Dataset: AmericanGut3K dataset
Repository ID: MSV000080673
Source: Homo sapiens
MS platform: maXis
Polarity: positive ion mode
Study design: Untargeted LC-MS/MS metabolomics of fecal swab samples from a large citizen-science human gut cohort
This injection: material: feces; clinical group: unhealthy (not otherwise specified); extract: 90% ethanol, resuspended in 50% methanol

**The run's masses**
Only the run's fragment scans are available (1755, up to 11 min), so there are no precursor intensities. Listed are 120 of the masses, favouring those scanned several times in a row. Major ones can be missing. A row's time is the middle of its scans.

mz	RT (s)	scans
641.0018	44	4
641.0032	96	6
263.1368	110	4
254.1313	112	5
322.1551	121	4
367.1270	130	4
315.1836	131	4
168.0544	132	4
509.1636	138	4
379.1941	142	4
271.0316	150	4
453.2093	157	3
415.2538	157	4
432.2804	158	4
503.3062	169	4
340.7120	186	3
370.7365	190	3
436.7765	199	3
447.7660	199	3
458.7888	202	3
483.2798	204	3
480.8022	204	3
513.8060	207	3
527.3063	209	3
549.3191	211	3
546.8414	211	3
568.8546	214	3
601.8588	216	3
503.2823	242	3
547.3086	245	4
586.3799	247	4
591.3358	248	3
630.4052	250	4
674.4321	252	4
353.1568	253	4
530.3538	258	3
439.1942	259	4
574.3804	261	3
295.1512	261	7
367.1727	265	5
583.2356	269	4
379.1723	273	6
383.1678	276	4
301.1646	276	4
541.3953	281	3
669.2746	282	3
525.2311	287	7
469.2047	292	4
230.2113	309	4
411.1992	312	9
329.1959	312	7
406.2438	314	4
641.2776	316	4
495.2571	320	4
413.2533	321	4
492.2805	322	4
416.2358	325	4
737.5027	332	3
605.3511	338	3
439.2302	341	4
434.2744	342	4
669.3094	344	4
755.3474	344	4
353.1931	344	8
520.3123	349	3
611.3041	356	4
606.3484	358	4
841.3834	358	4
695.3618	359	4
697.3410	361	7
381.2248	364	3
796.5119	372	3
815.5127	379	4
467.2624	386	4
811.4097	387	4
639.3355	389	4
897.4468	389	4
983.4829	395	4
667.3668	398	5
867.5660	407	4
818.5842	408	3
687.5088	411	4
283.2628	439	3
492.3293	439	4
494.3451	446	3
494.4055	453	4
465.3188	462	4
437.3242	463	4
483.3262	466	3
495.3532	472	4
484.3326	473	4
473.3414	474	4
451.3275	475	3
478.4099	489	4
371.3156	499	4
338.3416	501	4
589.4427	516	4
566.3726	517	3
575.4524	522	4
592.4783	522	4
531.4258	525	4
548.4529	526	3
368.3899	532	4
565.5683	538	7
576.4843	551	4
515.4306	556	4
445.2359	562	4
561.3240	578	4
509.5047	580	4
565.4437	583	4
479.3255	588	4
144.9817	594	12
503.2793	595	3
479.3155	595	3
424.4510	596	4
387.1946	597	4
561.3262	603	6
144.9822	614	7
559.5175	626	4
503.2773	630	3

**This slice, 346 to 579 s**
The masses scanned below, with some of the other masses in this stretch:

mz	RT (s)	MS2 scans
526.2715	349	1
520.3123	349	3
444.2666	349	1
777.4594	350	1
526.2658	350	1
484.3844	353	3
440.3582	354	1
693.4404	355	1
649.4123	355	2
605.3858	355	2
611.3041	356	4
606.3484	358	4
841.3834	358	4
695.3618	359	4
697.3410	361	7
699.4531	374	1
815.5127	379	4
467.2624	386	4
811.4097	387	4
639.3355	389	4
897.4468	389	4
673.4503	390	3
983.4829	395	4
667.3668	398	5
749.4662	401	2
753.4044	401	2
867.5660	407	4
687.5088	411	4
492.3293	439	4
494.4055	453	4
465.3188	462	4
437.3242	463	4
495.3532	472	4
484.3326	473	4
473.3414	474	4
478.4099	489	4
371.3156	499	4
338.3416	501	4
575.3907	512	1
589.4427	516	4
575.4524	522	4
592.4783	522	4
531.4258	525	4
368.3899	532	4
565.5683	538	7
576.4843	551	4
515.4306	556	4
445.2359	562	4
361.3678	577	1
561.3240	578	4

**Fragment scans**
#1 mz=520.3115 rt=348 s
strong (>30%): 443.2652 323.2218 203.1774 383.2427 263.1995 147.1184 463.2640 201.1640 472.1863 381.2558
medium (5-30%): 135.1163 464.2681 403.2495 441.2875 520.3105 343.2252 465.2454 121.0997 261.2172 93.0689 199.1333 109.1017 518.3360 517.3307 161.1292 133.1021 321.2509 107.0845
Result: Ion formula C25H46NO10+; adduct and structure open. This scan alone may not settle the call.
Peak assignments:
  93.0689: C7H9+
  107.0845: C8H11+
  109.1017: C8H13+
  135.1163: C10H15+
  199.1333: C11H19O3+
  201.1640: C15H21+
  263.1995: C17H27O2+
  323.2218: C19H31O4+
  343.2252: C22H31O3+
  383.2427: C21H35O6+
  403.2495: C24H35O5+
  443.2652: C23H39O8+
  520.3105: C25H46NO10+ precursor

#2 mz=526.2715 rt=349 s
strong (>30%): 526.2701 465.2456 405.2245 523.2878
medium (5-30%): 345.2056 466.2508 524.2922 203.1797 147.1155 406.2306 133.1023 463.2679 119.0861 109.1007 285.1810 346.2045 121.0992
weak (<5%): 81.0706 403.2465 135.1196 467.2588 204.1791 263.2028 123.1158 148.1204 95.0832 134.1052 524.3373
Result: By mass alone: 123.1158 C9H15+, 119.0861 C9H11+, 109.1007 C8H13+, 81.0706 C6H9+.

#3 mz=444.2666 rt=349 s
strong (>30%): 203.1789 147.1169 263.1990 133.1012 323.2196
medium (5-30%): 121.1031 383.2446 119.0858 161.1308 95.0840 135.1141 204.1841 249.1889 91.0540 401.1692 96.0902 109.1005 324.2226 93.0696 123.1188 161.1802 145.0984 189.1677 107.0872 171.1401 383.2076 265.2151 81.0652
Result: Ion formula probably C23H39O8+. The selected precursor is its M+1 isotope peak.

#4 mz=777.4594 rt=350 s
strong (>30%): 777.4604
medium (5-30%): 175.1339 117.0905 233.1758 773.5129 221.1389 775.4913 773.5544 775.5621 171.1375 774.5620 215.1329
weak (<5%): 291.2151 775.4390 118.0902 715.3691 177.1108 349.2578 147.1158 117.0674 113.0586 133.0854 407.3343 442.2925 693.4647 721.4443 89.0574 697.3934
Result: Ion formula probably C37H70NaO15+. Another ion of the same compound would help confirm this.

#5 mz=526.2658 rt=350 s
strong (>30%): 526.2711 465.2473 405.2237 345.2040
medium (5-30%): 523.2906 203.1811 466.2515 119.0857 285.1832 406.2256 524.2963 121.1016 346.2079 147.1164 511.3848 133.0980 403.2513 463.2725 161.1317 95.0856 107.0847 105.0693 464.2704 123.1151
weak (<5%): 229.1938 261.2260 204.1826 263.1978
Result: Ion formula probably C26H40NO10+. This spectrum alone may not be enough to confirm it.
Peak assignments:
  95.0856: C7H11+
  105.0693: C8H9+
  107.0847: C8H11+
  119.0857: C9H11+
  121.1016: C9H13+
  147.1164: C11H15+
  161.1317: C12H17+
  229.1938: C17H25+
  285.1832: C19H25O2+
  345.2040: C21H29O4+
  405.2237: C23H33O6+
  465.2473: C25H37O8+

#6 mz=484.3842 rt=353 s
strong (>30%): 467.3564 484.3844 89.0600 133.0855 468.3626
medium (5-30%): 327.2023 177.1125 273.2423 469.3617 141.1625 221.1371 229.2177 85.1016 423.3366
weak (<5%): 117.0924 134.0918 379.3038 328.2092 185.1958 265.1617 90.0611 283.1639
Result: [M+NH4]+ of C24H50O8; a weak lead is CCCCCCCCCCOCCOCCOCCOCCOCCOCCOCCO or something close to it.
Peak assignments:
  85.1016: C6H13+
  89.0600: C4H9O2+
  141.1625: C10H21+
  221.1371: C10H21O5+
  327.2023: C14H31O8+
  379.3038: C20H43O6+
  467.3564: C24H51O8+
  484.3844: C24H54NO8+ precursor

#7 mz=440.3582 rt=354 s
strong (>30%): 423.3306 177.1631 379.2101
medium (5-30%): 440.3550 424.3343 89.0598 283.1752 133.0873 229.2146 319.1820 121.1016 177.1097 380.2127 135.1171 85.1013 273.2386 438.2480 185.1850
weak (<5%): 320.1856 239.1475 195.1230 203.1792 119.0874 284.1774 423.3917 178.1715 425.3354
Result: [M+NH4]+ of C22H46O7; a weak lead is CCCCCCCCCCOCCOCCOCCOCCOCCOCCO or something close to it. Class: Organooxygen compounds.
Peak assignments:
  85.1013: C6H13+
  89.0598: C4H9O2+
  121.1016: C9H13+
  135.1171: C10H15+
  177.1631: C13H21+
  195.1230: C8H19O5+
  229.2146: C14H29O2+
  239.1475: C10H23O6+
  283.1752: C12H27O7+
  423.3306: C22H47O7+
  440.3550: C22H50NO7+ precursor

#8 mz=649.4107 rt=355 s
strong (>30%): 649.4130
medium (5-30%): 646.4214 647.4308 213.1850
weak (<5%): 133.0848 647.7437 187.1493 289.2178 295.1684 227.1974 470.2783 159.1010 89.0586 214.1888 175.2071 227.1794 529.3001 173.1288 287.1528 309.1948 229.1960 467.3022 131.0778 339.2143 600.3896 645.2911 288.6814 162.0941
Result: Ion formula probably C31H62NaO12+. Another ion of the same compound would help confirm this.

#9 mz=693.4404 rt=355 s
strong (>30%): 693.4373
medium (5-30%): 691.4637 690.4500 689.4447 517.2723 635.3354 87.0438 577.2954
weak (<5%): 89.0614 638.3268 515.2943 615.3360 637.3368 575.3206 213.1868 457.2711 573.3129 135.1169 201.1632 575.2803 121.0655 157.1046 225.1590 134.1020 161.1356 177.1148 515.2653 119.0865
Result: By mass alone: 135.1169 C10H15+, 121.0655 C8H9O+, 87.0438 C4H7O2+.

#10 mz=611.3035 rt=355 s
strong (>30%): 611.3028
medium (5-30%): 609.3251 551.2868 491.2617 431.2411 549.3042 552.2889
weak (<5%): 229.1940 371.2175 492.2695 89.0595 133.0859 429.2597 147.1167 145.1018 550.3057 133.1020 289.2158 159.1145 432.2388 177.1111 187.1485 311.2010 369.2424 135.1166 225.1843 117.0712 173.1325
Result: Ion formula probably C29H48NaO12+. This scan alone may not settle the call.
Peak assignments:
  89.0595: C4H9O2+
  135.1166: C10H15+
  145.1018: C11H13+
  147.1167: C11H15+
  173.1325: C13H17+
  187.1485: C14H19+
  225.1843: C14H25O2+
  229.1940: C17H25+
  289.2158: C19H29O2+
  311.2010: C21H27O2+
  371.2175: C21H32NaO4+
  429.2597: C24H38NaO5+
  431.2411: C23H36NaO6+
  549.3042: C28H46NaO9+
  551.2868: C29H43O10+
  611.3028: C29H48NaO12+ precursor

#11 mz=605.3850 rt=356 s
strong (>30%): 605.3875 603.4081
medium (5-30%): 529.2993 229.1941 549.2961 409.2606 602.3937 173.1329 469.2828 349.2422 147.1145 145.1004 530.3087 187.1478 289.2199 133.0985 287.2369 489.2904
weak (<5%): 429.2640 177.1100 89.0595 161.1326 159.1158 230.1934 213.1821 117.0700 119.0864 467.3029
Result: Ion formula probably C29H58NaO11+. Another ion of the same compound would help confirm this.

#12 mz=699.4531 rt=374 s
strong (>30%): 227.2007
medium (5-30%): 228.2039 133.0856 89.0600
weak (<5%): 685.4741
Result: [M+H]+ of C34H66O14; a weak lead is CCCCCCCCCCCC(=O)OCCOCCOCCOCCOCCOCCOCCOCCOCCOCCOCC(=O)O or something close to it.
Peak assignments:
  89.0600: C4H9O2+
  227.2007: C14H27O2+

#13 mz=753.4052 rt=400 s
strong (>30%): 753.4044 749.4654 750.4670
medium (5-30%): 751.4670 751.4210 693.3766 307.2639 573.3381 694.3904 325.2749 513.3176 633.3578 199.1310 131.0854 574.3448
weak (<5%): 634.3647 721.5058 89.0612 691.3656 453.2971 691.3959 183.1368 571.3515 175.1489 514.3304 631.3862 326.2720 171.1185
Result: Precursor loses C6H12O6 to 573.3381. By mass alone: 131.0854 C10H11+.

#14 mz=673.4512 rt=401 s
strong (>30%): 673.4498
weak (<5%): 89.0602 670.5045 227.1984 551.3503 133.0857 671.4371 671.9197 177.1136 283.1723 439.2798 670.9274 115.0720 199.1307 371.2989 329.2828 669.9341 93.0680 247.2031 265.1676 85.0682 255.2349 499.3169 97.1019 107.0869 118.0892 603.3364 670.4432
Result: Ion formula probably C36H65O11+. This scan alone may not settle the call.

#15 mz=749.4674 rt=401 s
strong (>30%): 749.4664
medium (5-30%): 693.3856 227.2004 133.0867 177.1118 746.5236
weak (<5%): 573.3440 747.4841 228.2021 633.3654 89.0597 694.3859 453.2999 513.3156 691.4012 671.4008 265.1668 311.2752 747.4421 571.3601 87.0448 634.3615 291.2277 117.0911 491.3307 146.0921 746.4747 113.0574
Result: Ion formula C36H70NaO14+; adduct and structure open. Another ion of the same compound would help confirm this.

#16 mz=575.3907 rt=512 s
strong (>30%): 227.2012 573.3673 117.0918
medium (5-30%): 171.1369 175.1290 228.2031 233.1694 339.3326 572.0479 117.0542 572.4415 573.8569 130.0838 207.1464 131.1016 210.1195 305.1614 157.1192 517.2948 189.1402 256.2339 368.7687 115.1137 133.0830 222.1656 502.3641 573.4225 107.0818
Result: By mass alone: 117.0918 C6H13O2+, 117.0542 C5H9O3+.

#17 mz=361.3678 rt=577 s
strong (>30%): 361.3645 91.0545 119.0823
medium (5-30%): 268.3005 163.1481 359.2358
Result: By mass alone: 91.0545 C7H7+.

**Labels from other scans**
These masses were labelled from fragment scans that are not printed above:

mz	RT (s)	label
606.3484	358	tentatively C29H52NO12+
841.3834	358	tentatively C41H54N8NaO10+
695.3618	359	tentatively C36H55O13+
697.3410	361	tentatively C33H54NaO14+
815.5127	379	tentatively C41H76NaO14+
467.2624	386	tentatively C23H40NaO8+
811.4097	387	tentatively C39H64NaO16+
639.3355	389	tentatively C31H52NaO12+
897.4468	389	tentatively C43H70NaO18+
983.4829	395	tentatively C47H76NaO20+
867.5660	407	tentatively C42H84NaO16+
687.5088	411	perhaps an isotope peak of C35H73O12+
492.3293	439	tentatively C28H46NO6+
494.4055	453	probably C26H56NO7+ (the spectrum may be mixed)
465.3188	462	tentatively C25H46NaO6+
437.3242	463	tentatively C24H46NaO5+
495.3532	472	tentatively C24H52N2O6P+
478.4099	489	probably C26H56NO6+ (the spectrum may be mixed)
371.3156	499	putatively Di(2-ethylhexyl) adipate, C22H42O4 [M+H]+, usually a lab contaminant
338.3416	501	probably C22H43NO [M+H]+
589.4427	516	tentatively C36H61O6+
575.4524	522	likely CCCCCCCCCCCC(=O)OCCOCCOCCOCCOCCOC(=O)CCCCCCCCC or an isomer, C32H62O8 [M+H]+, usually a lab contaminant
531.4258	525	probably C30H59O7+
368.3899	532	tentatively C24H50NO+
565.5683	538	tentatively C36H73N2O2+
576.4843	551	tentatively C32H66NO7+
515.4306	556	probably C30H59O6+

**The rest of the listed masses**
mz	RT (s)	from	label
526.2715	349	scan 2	unlabelled
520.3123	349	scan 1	probably C25H46NO10+
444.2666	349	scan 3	perhaps an isotope peak of C23H39O8+
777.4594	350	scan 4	tentatively C37H70NaO15+
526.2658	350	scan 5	tentatively C26H40NO10+
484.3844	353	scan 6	tentatively CCCCCCCCCCOCCOCCOCCOCCOCCOCCOCCO or an isomer, C24H50O8 [M+NH4]+, usually a lab contaminant
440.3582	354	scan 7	tentatively CCCCCCCCCCOCCOCCOCCOCCOCCOCCO or an isomer, C22H46O7 [M+NH4]+, usually a lab contaminant
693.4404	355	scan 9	unlabelled
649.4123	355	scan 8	tentatively C31H62NaO12+
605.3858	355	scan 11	tentatively C29H58NaO11+
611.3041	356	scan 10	tentatively C29H48NaO12+
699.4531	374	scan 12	tentatively CCCCCCCCCCCC(=O)OCCOCCOCCOCCOCCOCCOCCOCCOCCOCCOCC(=O)O or an isomer, C34H66O14 [M+H]+, usually a lab contaminant
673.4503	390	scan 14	tentatively C36H65O11+
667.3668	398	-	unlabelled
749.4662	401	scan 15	probably C36H70NaO14+
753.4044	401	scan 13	unlabelled
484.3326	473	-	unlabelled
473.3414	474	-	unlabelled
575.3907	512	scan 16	unlabelled
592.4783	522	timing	probably [M+NH4]+ of the molecule that gives 575.4524 (C32H62O8), usually a lab contaminant
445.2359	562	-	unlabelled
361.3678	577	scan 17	unlabelled
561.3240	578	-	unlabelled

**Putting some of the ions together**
- At 522 s, 2 masses probably come from one molecule, likely CCCCCCCCCCCC(=O)OCCOCCOCCOCCOCCOC(=O)CCCCCCCCC or an isomer (C32H62O8), usually a lab contaminant: 575.4524 [M+H]+ and 592.4783 [M+NH4]+.